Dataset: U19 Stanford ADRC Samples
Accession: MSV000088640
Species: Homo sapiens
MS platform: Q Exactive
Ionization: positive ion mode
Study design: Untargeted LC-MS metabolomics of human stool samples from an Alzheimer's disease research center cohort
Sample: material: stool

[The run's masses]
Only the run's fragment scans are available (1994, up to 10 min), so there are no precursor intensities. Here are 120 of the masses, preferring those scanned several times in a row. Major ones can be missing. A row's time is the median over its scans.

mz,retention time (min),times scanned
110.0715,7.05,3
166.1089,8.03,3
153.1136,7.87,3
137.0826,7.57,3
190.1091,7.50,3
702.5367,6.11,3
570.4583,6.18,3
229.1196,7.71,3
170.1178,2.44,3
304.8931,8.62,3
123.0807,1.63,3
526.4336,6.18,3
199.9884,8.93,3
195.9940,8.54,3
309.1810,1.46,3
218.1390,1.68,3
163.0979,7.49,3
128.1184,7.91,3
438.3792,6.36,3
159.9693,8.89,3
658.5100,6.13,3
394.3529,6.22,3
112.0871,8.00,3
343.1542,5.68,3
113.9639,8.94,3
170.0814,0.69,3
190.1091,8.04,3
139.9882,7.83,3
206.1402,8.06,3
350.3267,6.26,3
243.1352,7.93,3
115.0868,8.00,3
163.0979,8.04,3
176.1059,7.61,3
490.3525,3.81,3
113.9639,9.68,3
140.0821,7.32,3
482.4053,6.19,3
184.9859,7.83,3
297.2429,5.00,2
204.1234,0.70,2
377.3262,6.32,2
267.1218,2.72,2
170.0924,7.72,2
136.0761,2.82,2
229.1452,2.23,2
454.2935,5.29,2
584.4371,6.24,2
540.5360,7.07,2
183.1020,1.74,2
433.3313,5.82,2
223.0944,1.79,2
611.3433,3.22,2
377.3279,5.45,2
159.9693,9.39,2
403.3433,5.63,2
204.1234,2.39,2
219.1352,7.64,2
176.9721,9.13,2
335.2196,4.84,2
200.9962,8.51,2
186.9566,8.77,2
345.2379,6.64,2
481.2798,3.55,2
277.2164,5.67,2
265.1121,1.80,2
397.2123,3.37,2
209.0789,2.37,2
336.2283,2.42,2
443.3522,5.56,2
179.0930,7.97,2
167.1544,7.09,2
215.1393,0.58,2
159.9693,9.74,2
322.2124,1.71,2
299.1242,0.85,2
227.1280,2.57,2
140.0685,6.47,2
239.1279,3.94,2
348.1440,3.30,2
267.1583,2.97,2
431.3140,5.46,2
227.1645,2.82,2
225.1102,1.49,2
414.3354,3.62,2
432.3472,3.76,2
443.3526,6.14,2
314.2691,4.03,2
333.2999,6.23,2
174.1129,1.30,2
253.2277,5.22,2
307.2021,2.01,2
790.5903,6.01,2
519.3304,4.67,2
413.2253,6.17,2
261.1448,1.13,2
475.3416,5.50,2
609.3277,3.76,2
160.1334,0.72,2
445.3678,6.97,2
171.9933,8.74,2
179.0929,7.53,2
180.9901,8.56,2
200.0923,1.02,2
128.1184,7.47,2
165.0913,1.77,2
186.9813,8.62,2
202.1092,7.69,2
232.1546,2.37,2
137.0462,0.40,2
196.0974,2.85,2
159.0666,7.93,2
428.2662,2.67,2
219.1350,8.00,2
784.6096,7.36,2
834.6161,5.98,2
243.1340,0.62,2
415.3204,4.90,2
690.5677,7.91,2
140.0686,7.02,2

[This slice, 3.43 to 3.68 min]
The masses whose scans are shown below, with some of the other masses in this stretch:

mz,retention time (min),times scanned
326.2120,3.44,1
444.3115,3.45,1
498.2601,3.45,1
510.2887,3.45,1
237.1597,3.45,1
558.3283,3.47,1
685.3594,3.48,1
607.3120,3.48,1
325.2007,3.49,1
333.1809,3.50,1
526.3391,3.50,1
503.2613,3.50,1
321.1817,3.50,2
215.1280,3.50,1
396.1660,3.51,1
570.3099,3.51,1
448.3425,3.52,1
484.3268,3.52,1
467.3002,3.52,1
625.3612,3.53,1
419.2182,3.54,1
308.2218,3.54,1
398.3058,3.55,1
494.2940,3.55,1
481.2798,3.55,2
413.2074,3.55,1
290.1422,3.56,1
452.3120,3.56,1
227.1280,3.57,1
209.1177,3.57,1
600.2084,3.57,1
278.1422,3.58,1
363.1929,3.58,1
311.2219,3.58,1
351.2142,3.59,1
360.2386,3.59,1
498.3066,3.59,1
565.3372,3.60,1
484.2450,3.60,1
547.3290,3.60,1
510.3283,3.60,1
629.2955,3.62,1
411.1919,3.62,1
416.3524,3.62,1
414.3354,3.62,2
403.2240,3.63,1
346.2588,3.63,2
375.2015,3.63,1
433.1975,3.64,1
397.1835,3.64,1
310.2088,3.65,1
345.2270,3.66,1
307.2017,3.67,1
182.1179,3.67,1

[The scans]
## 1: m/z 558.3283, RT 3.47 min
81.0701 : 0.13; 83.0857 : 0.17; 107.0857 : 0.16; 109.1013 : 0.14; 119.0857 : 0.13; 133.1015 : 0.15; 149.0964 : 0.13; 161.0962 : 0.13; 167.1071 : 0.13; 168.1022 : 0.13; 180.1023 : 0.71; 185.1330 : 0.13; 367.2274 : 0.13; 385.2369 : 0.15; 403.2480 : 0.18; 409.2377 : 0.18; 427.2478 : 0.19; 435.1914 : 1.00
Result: Low-mass fragments fit 167.1071 C10H15O2+, 149.0964 C10H13O+, 133.1015 C10H13+, 119.0857 C9H11+, 109.1013 C8H13+, 107.0857 C8H11+, 83.0857 C6H11+, 81.0701 C6H9+.

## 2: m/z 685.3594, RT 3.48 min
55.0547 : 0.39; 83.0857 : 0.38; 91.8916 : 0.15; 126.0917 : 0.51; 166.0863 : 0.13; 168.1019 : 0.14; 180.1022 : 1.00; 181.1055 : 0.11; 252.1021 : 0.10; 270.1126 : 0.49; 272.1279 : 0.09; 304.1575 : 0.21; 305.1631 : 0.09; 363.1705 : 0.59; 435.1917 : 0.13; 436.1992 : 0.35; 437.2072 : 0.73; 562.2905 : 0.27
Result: Low-mass fragments fit 126.0917 C7H12NO+, 83.0857 C6H11+, 55.0547 C4H7+.

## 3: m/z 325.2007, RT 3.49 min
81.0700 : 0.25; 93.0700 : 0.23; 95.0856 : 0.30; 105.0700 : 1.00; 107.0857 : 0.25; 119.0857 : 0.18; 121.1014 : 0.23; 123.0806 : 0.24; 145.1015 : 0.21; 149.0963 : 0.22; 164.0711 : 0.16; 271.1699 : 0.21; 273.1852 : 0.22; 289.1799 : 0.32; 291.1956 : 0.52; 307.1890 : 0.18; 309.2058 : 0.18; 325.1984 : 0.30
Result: Composition C18H29O5+; not identified further. (p = 0.97).
Peak assignments: 81.0700 C6H9+ | 93.0700 C7H9+ | 95.0856 C7H11+ | 105.0700 C8H9+ | 107.0857 C8H11+ | 119.0857 C9H11+ | 121.1014 C9H13+ | 123.0806 C8H11O+ | 145.1015 C11H13+ | 149.0963 C10H13O+ | 271.1699 C18H23O2+ loss of 3 H2O | 289.1799 C18H25O3+ loss of 2 H2O | 325.1984 C18H29O5+ (precursor)

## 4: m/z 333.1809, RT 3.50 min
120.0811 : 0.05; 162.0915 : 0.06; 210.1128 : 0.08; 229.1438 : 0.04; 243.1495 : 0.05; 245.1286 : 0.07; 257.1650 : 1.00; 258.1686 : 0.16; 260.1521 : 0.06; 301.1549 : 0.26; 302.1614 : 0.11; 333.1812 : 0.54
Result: Ion C18H25N2O4+, likely [M+H]+ of C18H24N2O4; structure open. (p = 0.96).
Peak assignments: 120.0811 C8H10N+ | 162.0915 C10H12NO+ | 210.1128 C11H16NO3+ | 229.1438 C12H21O4+ | 243.1495 C15H19N2O+ loss of C3H6O3 | 245.1286 C14H17N2O2+ loss of C4H8O2 | 257.1650 C16H21N2O+ loss of C2H4O3 | 301.1549 C17H21N2O3+ loss of CH4O | 333.1812 C18H25N2O4+ (precursor)

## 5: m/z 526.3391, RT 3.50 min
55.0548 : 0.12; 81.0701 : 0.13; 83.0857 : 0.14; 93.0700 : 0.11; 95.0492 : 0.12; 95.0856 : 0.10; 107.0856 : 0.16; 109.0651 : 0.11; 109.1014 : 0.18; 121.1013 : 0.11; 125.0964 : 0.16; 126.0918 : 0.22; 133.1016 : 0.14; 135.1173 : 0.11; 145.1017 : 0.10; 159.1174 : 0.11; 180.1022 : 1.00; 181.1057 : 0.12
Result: Ranked ion formulas (unconfirmed): C28H48NO8+ 0.23. Low-mass fragments fit 159.1174 C12H15+, 145.1017 C11H13+, 135.1173 C10H15+, 133.1016 C10H13+, 126.0918 C7H12NO+, 125.0964 C8H13O+, 121.1013 C9H13+, 109.1014 C8H13+, 109.0651 C7H9O+, 107.0856 C8H11+, 95.0856 C7H11+, 95.0492 C6H7O+, 93.0700 C7H9+, 83.0857 C6H11+, 81.0701 C6H9+, 55.0548 C4H7+.

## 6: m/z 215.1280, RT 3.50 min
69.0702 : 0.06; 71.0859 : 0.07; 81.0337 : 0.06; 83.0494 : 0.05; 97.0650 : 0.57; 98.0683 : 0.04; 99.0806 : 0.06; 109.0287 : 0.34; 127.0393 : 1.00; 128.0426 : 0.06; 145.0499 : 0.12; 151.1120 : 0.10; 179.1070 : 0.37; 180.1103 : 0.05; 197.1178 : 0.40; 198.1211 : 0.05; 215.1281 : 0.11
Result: Ion C11H19O4+, likely [M+H]+ of C11H18O4; structure open. (p = 0.96).
Peak assignments: 69.0702 C5H9+ | 71.0859 C5H11+ | 81.0337 C5H5O+ | 83.0494 C5H7O+ | 97.0650 C6H9O+ | 99.0806 C6H11O+ | 109.0287 C6H5O2+ | 127.0393 C6H7O3+ loss of C5H12O | 145.0499 C6H9O4+ loss of C5H10 | 151.1120 C10H15O+ loss of CH2O2 + H2O | 179.1070 C11H15O2+ loss of 2 H2O | 197.1178 C11H17O3+ loss of H2O | 215.1281 C11H19O4+ (precursor)

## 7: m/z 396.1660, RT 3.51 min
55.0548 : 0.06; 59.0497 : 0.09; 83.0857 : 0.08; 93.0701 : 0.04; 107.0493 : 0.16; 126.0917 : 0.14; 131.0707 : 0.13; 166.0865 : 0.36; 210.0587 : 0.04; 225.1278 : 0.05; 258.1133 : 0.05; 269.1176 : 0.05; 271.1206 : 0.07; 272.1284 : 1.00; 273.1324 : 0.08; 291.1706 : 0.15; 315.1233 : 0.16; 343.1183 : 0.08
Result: Ion formula probably C19H26NO8+. (p = 0.57).
Peak assignments: 55.0548 C4H7+ | 59.0497 C3H7O+ | 83.0857 C6H11+ | 93.0701 C7H9+ | 107.0493 C7H7O+ | 126.0917 C7H12NO+ | 131.0707 C6H11O3+ | 166.0865 C9H12NO2+ | 225.1278 C16H17O+ | 258.1133 C15H16NO3+ | 269.1176 C17H17O3+ | 272.1284 C16H18NO3+ | 315.1233 C18H19O5+ | 343.1183 C19H19O6+ loss of 2 H2O + NH3

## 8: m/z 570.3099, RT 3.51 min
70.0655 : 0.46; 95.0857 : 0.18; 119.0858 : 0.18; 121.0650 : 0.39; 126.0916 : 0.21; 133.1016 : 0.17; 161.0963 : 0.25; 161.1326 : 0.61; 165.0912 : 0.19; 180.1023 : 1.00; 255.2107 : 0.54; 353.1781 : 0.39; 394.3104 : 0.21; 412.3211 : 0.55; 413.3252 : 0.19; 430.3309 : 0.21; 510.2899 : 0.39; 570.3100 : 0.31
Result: Ion C29H48NO8S+, likely [M+H]+ of C29H47NO8S; structure open. (p = 0.90). Likely class: Steroids and steroid derivatives.
Peak assignments: 70.0655 C4H8N+ | 95.0857 C7H11+ | 119.0858 C9H11+ | 121.0650 C8H9O+ | 126.0916 C7H12NO+ | 133.1016 C10H13+ | 161.0963 C11H13O+ | 161.1326 C12H17+ | 165.0912 C10H13O2+ | 180.1023 C10H14NO2+ | 255.2107 C19H27+ | 353.1781 C19H29O4S+ | 394.3104 C27H40NO+ | 412.3211 C27H42NO2+ | 430.3309 C27H44NO3+ | 510.2899 C27H44NO6S+ loss of C2H4O2 | 570.3100 C29H48NO8S+ (precursor)

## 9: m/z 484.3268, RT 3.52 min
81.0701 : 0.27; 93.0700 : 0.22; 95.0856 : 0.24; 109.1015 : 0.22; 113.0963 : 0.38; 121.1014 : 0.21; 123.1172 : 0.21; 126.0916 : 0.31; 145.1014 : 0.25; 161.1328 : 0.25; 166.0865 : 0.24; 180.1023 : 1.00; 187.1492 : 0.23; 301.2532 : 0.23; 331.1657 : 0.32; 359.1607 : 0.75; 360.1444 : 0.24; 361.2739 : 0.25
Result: Ion formula probably C26H46NO7+. A better scan would help confirm this. (p = 0.66).
Peak assignments: 81.0701 C6H9+ | 93.0700 C7H9+ | 95.0856 C7H11+ | 109.1015 C8H13+ | 113.0963 C7H13O+ | 121.1014 C9H13+ | 123.1172 C9H15+ | 145.1014 C11H13+ | 161.1328 C12H17+ | 166.0865 C9H12NO2+ | 180.1023 C10H14NO2+ | 187.1492 C14H19+ | 301.2532 C21H33O+ | 361.2739 C23H37O3+

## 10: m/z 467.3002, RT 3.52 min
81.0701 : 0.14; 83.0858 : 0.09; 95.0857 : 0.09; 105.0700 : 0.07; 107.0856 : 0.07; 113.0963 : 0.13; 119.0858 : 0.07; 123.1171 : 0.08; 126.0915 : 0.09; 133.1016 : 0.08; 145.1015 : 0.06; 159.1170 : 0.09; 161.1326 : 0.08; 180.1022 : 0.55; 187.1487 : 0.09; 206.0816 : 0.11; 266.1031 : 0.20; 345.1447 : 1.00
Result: Composition C26H43O7+; not identified further. A better scan would help confirm this. Some main peaks are unassigned, so the spectrum may be mixed.

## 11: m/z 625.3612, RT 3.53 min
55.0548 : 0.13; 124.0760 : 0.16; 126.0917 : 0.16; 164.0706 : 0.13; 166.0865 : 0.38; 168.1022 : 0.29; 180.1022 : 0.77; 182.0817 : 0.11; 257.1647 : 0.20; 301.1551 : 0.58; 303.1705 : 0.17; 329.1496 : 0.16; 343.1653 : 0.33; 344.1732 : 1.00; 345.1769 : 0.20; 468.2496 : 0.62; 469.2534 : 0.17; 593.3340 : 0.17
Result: Ion formula probably C34H49N4O7+. (p = 0.81).
Peak assignments: 55.0548 C4H7+ | 124.0760 C7H10NO+ | 126.0917 C7H12NO+ | 164.0706 C9H10NO2+ | 166.0865 C9H12NO2+ | 168.1022 C9H14NO2+ | 180.1022 C10H14NO2+ | 182.0817 C9H12NO3+ | 257.1647 C16H21N2O+ | 301.1551 C17H21N2O3+ | 303.1705 C17H23N2O3+ | 329.1496 C18H21N2O4+ | 343.1653 C19H23N2O4+ | 344.1732 C19H24N2O4+• | 468.2496 C26H34N3O5+ | 593.3340 C33H45N4O6+ loss of CH4O

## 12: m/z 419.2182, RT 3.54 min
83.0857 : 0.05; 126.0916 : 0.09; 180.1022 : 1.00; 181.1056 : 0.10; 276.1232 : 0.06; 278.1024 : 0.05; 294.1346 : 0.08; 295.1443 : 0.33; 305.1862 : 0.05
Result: Low-mass fragments fit 126.0916 C7H12NO+, 83.0857 C6H11+.

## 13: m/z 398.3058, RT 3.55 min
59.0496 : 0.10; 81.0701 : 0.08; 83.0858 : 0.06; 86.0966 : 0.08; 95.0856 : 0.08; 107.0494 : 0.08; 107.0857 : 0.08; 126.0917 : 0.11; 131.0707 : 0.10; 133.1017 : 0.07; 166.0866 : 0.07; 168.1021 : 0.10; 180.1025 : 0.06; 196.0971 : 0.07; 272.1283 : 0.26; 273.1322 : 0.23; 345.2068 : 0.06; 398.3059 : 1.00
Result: Low-mass fragments fit 133.1017 C10H13+, 131.0707 C6H11O3+, 126.0917 C7H12NO+, 107.0857 C8H11+, 107.0494 C7H7O+, 95.0856 C7H11+, 86.0966 C5H12N+, 83.0858 C6H11+, 81.0701 C6H9+, 59.0496 C3H7O+.

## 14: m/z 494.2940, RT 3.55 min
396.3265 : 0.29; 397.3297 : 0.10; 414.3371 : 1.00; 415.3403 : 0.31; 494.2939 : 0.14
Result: Ion C27H44NO5S+, likely [M+H]+ of C27H43NO5S; structure open. (p = 0.81).
Peak assignments: 396.3265 C27H42NO+ loss of H2O4S | 414.3371 C27H44NO2+ loss of SO3 | 494.2939 C27H44NO5S+ (precursor)

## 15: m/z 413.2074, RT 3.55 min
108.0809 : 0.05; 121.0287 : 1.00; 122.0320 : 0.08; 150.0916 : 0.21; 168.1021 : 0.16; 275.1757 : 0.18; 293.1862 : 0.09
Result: Composition C23H29N2O5+; not identified further. (p = 0.97).
Peak assignments: 108.0809 C7H10N+ | 121.0287 C7H5O2+ | 150.0916 C9H12NO+ | 168.1021 C9H14NO2+ | 275.1757 C16H23N2O2+ | 293.1862 C16H25N2O3+

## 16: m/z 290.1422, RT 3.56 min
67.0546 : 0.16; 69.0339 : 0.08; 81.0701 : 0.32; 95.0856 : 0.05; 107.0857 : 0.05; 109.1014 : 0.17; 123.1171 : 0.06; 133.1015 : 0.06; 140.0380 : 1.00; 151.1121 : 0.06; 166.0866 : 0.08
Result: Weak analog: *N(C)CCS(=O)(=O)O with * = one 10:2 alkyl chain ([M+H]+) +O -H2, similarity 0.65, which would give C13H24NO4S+. Ranked ion formulas (unconfirmed): C13H24NO4S+ 0.80. If right, neutral C13H23NO4S, [M+H]+. Assuming C13H24NO4S+: assigned product ions: 166.0866 C9H12NO2+, 151.1121 C10H15O+, 140.0380 C3H10NO3S+, 133.1015 C10H13+, 123.1171 C9H15+, 109.1014 C8H13+, 107.0857 C8H11+, 95.0856 C7H11+, 81.0701 C6H9+, 69.0339 C4H5O+, 67.0546 C5H7+.

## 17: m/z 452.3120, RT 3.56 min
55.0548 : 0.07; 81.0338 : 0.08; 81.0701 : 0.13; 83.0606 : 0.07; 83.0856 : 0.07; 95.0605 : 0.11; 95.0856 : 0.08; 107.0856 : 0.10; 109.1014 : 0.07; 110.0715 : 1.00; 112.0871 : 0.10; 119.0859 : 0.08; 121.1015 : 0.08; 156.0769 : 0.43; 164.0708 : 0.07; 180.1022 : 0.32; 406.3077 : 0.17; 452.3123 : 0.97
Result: Ion C24H42N3O5+, likely [M+H]+ of C24H41N3O5; structure open. (p = 0.81).
Peak assignments: 55.0548 C4H7+ | 81.0338 C5H5O+ | 81.0701 C6H9+ | 83.0606 C4H7N2+ | 83.0856 C6H11+ | 95.0605 C5H7N2+ | 95.0856 C7H11+ | 107.0856 C8H11+ | 109.1014 C8H13+ | 110.0715 C5H8N3+ | 112.0871 C5H10N3+ | 119.0859 C9H11+ | 121.1015 C9H13+ | 156.0769 C6H10N3O2+ | 164.0708 C9H10NO2+ | 180.1022 C10H14NO2+ | 406.3077 C23H40N3O3+ loss of CH2O2 | 452.3123 C24H42N3O5+ (precursor)
Candidates for C24H41N3O5 [M+H]+, with the chance of each: 0.08 O=C(CCCCCCCC1OC1CCCCCCCCO)NC(Cc1cnc[nH]1)C(=O)O (in silico) | 0.08 O=C(O)CCCCCCCCCCCCCCCCC(=O)NC(Cc1cnc[nH]1)C(=O)O (in silico) | 0.84 other

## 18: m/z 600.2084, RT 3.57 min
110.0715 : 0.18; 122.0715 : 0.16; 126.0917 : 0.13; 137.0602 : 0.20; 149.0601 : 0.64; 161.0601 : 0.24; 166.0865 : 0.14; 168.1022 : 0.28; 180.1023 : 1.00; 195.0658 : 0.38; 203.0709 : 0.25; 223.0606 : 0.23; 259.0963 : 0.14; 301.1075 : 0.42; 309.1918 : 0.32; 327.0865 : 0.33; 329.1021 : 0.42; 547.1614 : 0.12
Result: Ion formula probably C30H34NO12+. A better scan would help confirm this. (p = 0.86).
Peak assignments: 137.0602 C8H9O2+ | 149.0601 C9H9O2+ | 161.0601 C10H9O2+ | 166.0865 C9H12NO2+ | 168.1022 C9H14NO2+ | 180.1023 C10H14NO2+ | 195.0658 C10H11O4+ | 203.0709 C12H11O3+ | 223.0606 C11H11O5+ | 259.0963 C15H15O4+ | 301.1075 C17H17O5+ | 327.0865 C18H15O6+ | 329.1021 C18H17O6+ | 547.1614 C30H27O10+ loss of 2 H2O + NH3

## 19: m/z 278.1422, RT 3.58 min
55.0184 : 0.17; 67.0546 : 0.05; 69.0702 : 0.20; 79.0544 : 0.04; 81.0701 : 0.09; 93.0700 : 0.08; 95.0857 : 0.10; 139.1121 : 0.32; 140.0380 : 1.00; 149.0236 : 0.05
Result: Composition C12H24NO4S+; not identified further. (p = 0.95).
Peak assignments: 55.0184 C3H3O+ | 67.0546 C5H7+ | 69.0702 C5H9+ | 79.0544 C6H7+ | 81.0701 C6H9+ | 93.0700 C7H9+ | 95.0857 C7H11+ | 139.1121 C9H15O+ | 140.0380 C3H10NO3S+

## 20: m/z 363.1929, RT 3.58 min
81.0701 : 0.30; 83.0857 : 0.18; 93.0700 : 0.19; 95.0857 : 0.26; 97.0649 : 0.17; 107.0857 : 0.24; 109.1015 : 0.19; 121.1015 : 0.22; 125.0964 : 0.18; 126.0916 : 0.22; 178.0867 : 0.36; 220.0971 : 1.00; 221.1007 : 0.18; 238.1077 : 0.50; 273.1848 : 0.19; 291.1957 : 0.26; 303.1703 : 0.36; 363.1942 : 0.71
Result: Ranked ion formulas (unconfirmed): C19H27N2O5+ 0.66. If right, neutral C19H26N2O5, [M+H]+. Assuming C19H27N2O5+: fragment formulas: 303.1703 C17H23N2O3+, 291.1957 C18H27O3+, 273.1848 C18H25O2+, 238.1077 C12H16NO4+, 220.0971 C12H14NO3+, 178.0867 C10H12NO2+, 126.0916 C7H12NO+, 125.0964 C8H13O+, 121.1015 C9H13+, 109.1015 C8H13+, 107.0857 C8H11+, 97.0649 C6H9O+, 95.0857 C7H11+, 93.0700 C7H9+, 83.0857 C6H11+, 81.0701 C6H9+.

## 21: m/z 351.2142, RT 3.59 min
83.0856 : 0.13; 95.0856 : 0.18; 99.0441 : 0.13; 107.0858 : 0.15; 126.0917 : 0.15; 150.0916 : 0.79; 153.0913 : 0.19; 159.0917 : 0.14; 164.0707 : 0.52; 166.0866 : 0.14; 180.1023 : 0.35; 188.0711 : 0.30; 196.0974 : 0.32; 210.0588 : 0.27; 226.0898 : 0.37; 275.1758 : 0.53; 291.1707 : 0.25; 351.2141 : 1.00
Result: Ion formula probably C18H32NaO5+. A better scan would help confirm this. Some main peaks are unassigned, so the spectrum may be mixed.

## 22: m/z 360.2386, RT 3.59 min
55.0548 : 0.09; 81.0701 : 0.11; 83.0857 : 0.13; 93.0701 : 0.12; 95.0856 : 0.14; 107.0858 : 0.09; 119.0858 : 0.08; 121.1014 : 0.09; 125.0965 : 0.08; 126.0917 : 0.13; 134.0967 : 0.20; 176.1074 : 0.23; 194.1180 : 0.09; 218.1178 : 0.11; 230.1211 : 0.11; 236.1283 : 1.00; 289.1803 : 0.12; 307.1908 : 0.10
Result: Ion formula probably C18H34NO6+. Some main peaks are unassigned, so the spectrum may be mixed.

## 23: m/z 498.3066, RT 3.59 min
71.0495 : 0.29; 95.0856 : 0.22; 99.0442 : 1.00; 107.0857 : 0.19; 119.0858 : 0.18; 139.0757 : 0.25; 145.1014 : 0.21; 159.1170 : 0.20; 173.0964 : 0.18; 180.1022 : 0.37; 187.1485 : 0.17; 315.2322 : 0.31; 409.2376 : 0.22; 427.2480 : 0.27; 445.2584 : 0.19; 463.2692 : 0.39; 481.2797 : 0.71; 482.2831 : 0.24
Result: Ion formula probably C26H44NO8+. (p = 0.81).
Peak assignments: 71.0495 C4H7O+ | 95.0856 C7H11+ | 99.0442 C5H7O2+ | 107.0857 C8H11+ | 119.0858 C9H11+ | 139.0757 C8H11O2+ | 145.1014 C11H13+ | 159.1170 C12H15+ | 173.0964 C12H13O+ | 180.1022 C10H14NO2+ | 187.1485 C14H19+ | 315.2322 C21H31O2+ | 409.2376 C26H33O4+ | 427.2480 C26H35O5+ | 445.2584 C26H37O6+ loss of 2 H2O + NH3 | 463.2692 C26H39O7+ loss of H2O + NH3 | 481.2797 C26H41O8+ loss of NH3

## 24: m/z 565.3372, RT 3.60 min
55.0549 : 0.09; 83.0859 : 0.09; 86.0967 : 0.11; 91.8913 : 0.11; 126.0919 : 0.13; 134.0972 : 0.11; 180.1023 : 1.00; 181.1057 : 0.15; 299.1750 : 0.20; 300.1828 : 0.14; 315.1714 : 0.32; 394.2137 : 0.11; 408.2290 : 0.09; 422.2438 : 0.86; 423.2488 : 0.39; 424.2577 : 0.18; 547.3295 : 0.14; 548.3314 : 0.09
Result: Ion formula probably C32H45N4O5+. (p = 0.77).
Peak assignments: 55.0549 C4H7+ | 83.0859 C6H11+ | 86.0967 C5H12N+ | 126.0919 C7H12NO+ | 134.0972 C9H12N+ | 180.1023 C10H14NO2+ | 299.1750 C18H23N2O2+ | 300.1828 C18H24N2O2+• | 315.1714 C18H23N2O3+ | 394.2137 C23H28N3O3+ | 408.2290 C24H30N3O3+ | 422.2438 C25H32N3O3+ | 547.3295 C32H43N4O4+ loss of H2O

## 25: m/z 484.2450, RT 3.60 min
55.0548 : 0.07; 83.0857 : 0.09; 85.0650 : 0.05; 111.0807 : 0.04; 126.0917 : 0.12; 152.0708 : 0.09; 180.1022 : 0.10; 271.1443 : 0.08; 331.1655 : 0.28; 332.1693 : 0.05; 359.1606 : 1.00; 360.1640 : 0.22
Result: Composition C26H34N3O6+; not identified further. (p = 0.98). Likely class: Tetrapyrroles and derivatives.
Peak assignments: 55.0548 C4H7+ | 83.0857 C6H11+ | 85.0650 C5H9O+ | 111.0807 C7H11O+ | 126.0917 C7H12NO+ | 152.0708 C8H10NO2+ | 180.1022 C10H14NO2+ | 271.1443 C16H19N2O2+ | 331.1655 C18H23N2O4+ | 359.1606 C19H23N2O5+

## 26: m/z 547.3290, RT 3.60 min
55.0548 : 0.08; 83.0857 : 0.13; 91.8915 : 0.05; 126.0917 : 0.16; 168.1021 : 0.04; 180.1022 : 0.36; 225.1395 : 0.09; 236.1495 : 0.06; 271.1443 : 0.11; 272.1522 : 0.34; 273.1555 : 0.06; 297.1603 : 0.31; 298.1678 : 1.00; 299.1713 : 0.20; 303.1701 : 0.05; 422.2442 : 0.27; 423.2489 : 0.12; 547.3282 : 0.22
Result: Ion formula probably C32H43N4O4+. A better scan would help confirm this. (p = 0.72).
Peak assignments: 55.0548 C4H7+ | 83.0857 C6H11+ | 126.0917 C7H12NO+ | 168.1021 C9H14NO2+ | 180.1022 C10H14NO2+ | 225.1395 C15H17N2+ | 271.1443 C16H19N2O2+ | 272.1522 C16H20N2O2+• | 297.1603 C18H21N2O2+ | 298.1678 C18H22N2O2+• | 303.1701 C17H23N2O3+ | 422.2442 C25H32N3O3+ | 547.3282 C32H43N4O4+ (precursor)

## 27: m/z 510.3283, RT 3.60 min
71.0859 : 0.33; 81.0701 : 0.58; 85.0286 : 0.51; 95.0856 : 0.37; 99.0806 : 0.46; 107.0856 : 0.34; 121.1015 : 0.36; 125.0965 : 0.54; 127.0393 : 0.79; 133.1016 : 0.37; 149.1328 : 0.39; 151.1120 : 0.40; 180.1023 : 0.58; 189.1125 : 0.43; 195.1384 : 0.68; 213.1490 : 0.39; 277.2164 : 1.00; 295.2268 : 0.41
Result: Composition C24H48NO10+; not identified further. (p = 0.90).
Peak assignments: 71.0859 C5H11+ | 81.0701 C6H9+ | 85.0286 C4H5O2+ | 95.0856 C7H11+ | 99.0806 C6H11O+ | 107.0856 C8H11+ | 121.1015 C9H13+ | 125.0965 C8H13O+ | 127.0393 C6H7O3+ | 133.1016 C10H13+ | 149.1328 C11H17+ | 151.1120 C10H15O+ | 180.1023 C10H14NO2+ | 189.1125 C9H17O4+ | 195.1384 C12H19O2+ | 213.1490 C12H21O3+ | 277.2164 C18H29O2+

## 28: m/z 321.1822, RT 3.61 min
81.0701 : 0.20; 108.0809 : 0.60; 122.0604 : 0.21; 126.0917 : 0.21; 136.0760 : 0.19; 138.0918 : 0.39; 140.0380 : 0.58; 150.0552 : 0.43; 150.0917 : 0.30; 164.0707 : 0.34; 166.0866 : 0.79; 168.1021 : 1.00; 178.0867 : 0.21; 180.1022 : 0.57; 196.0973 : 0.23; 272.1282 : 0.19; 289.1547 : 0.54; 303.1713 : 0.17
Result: Ranked ion formulas (unconfirmed): C17H25N2O4+ 0.77. If right, neutral C17H24N2O4, [M+H]+. Assuming C17H25N2O4+: fragment formulas: 303.1713 C17H23N2O3+, 289.1547 C16H21N2O3+, 272.1282 C16H18NO3+, 196.0973 C10H14NO3+, 180.1022 C10H14NO2+, 178.0867 C10H12NO2+, 168.1021 C9H14NO2+, 166.0866 C9H12NO2+, 164.0707 C9H10NO2+, 150.0917 C9H12NO+, 150.0552 C8H8NO2+, 138.0918 C8H12NO+, 136.0760 C8H10NO+, 126.0917 C7H12NO+, 122.0604 C7H8NO+, 108.0809 C7H10N+, 81.0701 C6H9+. Precursor loses H2O to 303.1713.

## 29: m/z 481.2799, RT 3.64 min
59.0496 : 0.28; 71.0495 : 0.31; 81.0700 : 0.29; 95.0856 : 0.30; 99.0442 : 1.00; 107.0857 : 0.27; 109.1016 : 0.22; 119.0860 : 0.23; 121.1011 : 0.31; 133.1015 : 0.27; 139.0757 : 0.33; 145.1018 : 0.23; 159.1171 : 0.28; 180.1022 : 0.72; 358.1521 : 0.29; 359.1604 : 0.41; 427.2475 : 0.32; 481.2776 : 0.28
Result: Ion formula probably C26H41O8+. (p = 0.81).
Peak assignments: 59.0496 C3H7O+ | 71.0495 C4H7O+ | 81.0700 C6H9+ | 95.0856 C7H11+ | 99.0442 C5H7O2+ | 107.0857 C8H11+ | 109.1016 C8H13+ | 119.0860 C9H11+ | 121.1011 C9H13+ | 133.1015 C10H13+ | 139.0757 C8H11O2+ | 145.1018 C11H13+ | 159.1171 C12H15+ | 427.2475 C26H35O5+ loss of 3 H2O | 481.2776 C26H41O8+ (precursor)

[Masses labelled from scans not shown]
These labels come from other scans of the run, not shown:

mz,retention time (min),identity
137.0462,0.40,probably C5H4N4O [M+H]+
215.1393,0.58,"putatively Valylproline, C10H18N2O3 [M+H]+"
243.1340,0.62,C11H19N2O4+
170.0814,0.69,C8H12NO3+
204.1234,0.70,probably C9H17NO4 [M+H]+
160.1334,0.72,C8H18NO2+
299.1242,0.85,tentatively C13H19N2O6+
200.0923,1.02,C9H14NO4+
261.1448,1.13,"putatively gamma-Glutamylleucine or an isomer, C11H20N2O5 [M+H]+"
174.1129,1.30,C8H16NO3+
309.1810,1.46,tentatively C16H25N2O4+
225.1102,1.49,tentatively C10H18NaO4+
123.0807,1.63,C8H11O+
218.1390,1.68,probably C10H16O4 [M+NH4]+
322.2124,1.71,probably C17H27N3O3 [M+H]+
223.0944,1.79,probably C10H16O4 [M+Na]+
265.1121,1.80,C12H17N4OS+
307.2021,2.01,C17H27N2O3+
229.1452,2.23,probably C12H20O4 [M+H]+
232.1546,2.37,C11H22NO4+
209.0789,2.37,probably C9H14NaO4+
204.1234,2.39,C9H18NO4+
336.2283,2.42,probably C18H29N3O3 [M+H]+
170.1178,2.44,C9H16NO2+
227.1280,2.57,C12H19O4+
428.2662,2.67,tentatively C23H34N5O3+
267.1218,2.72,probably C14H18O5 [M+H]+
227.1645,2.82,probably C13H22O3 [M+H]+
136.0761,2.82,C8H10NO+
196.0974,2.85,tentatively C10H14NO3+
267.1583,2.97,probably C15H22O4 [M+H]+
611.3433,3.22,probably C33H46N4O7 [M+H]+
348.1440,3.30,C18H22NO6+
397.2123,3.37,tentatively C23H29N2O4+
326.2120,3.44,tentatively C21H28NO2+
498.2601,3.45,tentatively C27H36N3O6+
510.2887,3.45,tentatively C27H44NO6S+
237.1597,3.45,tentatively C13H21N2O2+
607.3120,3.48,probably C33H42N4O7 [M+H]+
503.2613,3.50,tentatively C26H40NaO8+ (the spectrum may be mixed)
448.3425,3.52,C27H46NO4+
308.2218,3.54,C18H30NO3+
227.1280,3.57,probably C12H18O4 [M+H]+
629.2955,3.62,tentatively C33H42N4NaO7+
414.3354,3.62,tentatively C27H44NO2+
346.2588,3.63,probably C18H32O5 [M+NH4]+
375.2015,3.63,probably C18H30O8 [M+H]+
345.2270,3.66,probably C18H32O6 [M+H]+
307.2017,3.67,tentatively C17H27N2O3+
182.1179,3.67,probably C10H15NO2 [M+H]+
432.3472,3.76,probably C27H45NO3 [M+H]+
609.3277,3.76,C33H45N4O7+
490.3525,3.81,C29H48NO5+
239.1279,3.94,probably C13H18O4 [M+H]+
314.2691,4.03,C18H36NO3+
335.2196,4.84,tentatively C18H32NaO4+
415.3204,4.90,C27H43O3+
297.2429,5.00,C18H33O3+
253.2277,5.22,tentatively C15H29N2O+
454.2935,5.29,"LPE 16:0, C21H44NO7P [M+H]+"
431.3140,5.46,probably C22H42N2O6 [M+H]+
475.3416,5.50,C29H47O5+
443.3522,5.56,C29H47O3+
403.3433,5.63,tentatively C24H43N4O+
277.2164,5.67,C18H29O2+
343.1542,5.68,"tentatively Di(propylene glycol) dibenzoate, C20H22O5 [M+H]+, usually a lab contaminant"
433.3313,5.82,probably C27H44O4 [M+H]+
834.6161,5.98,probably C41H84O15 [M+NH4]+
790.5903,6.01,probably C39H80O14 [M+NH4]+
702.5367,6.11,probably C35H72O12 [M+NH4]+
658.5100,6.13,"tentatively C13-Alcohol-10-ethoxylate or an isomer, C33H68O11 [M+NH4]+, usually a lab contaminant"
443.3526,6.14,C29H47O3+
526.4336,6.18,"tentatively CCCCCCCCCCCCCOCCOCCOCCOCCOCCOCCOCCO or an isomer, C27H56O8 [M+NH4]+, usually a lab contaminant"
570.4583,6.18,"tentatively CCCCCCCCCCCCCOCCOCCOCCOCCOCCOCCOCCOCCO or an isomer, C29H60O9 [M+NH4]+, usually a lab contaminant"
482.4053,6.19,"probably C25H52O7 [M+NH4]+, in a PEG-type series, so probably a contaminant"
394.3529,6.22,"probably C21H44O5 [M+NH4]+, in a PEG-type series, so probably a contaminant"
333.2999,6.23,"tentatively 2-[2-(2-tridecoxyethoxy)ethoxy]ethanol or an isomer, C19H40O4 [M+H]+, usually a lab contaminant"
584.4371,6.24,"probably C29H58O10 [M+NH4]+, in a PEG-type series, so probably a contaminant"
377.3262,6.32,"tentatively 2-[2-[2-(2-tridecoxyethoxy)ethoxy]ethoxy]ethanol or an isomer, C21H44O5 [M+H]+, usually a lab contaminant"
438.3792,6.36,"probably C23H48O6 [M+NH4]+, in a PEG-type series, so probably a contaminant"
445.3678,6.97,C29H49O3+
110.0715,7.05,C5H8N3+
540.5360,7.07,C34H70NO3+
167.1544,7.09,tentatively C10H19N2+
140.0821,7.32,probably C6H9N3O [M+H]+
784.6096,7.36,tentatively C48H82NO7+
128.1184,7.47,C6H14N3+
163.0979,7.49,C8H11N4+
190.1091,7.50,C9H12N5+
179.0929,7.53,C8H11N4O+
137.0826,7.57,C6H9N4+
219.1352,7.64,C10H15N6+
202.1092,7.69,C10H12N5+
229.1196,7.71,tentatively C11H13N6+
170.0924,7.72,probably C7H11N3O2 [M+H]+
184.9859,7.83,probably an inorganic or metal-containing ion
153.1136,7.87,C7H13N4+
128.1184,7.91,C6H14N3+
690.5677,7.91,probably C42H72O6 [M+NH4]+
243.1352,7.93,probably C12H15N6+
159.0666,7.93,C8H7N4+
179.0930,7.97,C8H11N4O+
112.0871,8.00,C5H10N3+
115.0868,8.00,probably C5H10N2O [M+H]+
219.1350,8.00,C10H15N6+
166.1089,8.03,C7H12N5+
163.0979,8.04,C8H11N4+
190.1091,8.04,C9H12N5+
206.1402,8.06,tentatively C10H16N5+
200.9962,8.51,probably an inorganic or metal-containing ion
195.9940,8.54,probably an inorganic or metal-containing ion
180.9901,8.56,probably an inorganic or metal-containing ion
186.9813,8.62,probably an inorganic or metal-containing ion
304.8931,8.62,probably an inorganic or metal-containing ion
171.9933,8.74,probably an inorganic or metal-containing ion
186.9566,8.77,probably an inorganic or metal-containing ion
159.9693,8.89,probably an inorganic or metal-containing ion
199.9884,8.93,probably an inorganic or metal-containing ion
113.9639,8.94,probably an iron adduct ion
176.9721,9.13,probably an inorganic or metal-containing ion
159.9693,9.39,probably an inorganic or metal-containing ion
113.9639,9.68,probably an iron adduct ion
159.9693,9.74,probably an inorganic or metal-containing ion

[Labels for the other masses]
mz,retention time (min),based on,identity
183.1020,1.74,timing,probably [M+H-H2O]+ of the molecule that gives 218.1390 (C10H16O4)
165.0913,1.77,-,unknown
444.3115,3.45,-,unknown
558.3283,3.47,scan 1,unknown
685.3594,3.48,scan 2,unknown
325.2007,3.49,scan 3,C18H29O5+
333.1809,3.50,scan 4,probably C18H24N2O4 [M+H]+
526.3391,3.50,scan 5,unknown
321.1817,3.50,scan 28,unknown
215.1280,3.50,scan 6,probably C11H18O4 [M+H]+
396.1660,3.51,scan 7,tentatively C19H26NO8+
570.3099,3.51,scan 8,probably C29H47NO8S [M+H]+
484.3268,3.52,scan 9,tentatively C26H46NO7+
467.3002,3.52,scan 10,probably C26H43O7+ (the spectrum may be mixed)
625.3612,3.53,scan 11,tentatively C34H49N4O7+
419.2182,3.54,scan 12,unknown
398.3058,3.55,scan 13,unknown
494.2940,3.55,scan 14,probably C27H43NO5S [M+H]+
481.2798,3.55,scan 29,tentatively C26H41O8+
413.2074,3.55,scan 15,C23H29N2O5+
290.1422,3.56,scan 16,unknown
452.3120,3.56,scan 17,probably C24H41N3O5 [M+H]+
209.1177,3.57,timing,probably [M+H-H2O]+ of the molecule that gives 227.1280 (C12H18O4)
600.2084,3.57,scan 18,tentatively C30H34NO12+
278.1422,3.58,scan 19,C12H24NO4S+
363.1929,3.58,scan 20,unknown
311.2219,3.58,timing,probably [M+H-H2O]+ of the molecule that gives 346.2588 (C18H32O5)
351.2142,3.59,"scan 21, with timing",probably [M+Na]+ of the molecule that gives 346.2588 (C18H32O5)
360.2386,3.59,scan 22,tentatively C18H34NO6+ (the spectrum may be mixed)
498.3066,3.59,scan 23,tentatively C26H44NO8+
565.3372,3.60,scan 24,tentatively C32H45N4O5+
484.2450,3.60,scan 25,C26H34N3O6+
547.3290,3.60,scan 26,tentatively C32H43N4O4+
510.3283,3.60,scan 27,C24H48NO10+
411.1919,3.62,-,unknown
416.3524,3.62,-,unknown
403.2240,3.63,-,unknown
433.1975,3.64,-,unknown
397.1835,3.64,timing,probably [M+Na]+ of the molecule that gives 375.2015 (C18H30O8)
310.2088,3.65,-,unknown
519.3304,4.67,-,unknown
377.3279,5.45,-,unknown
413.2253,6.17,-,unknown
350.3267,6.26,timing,"probably [M+NH4]+ of the molecule that gives 333.2999 (tentatively 2-[2-(2-tridecoxyethoxy)ethoxy]ethanol or an isomer), usually a lab contaminant"
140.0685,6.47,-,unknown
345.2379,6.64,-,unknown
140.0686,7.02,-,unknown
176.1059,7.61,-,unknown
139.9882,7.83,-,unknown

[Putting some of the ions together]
- At 1.68 min, 2 masses probably come from one molecule, C10H16O4: 218.1390 [M+NH4]+ and 183.1020 [M+H-H2O]+.
- At 3.57 min, 2 masses probably come from one molecule, C12H18O4: 227.1280 [M+H]+ and 209.1177 [M+H-H2O]+.
- At 3.63 min, 3 masses probably come from one molecule, C18H32O5: 346.2588 [M+NH4]+, 351.2142 [M+Na]+ and 311.2219 [M+H-H2O]+.
- At 3.63 min, 2 masses probably come from one molecule, C18H30O8: 375.2015 [M+H]+ and 397.1835 [M+Na]+.
- At 6.23 min, 2 masses probably come from one molecule, tentatively 2-[2-(2-tridecoxyethoxy)ethoxy]ethanol or an isomer (C19H40O4), usually a lab contaminant: 333.2999 [M+H]+ and 350.3267 [M+NH4]+.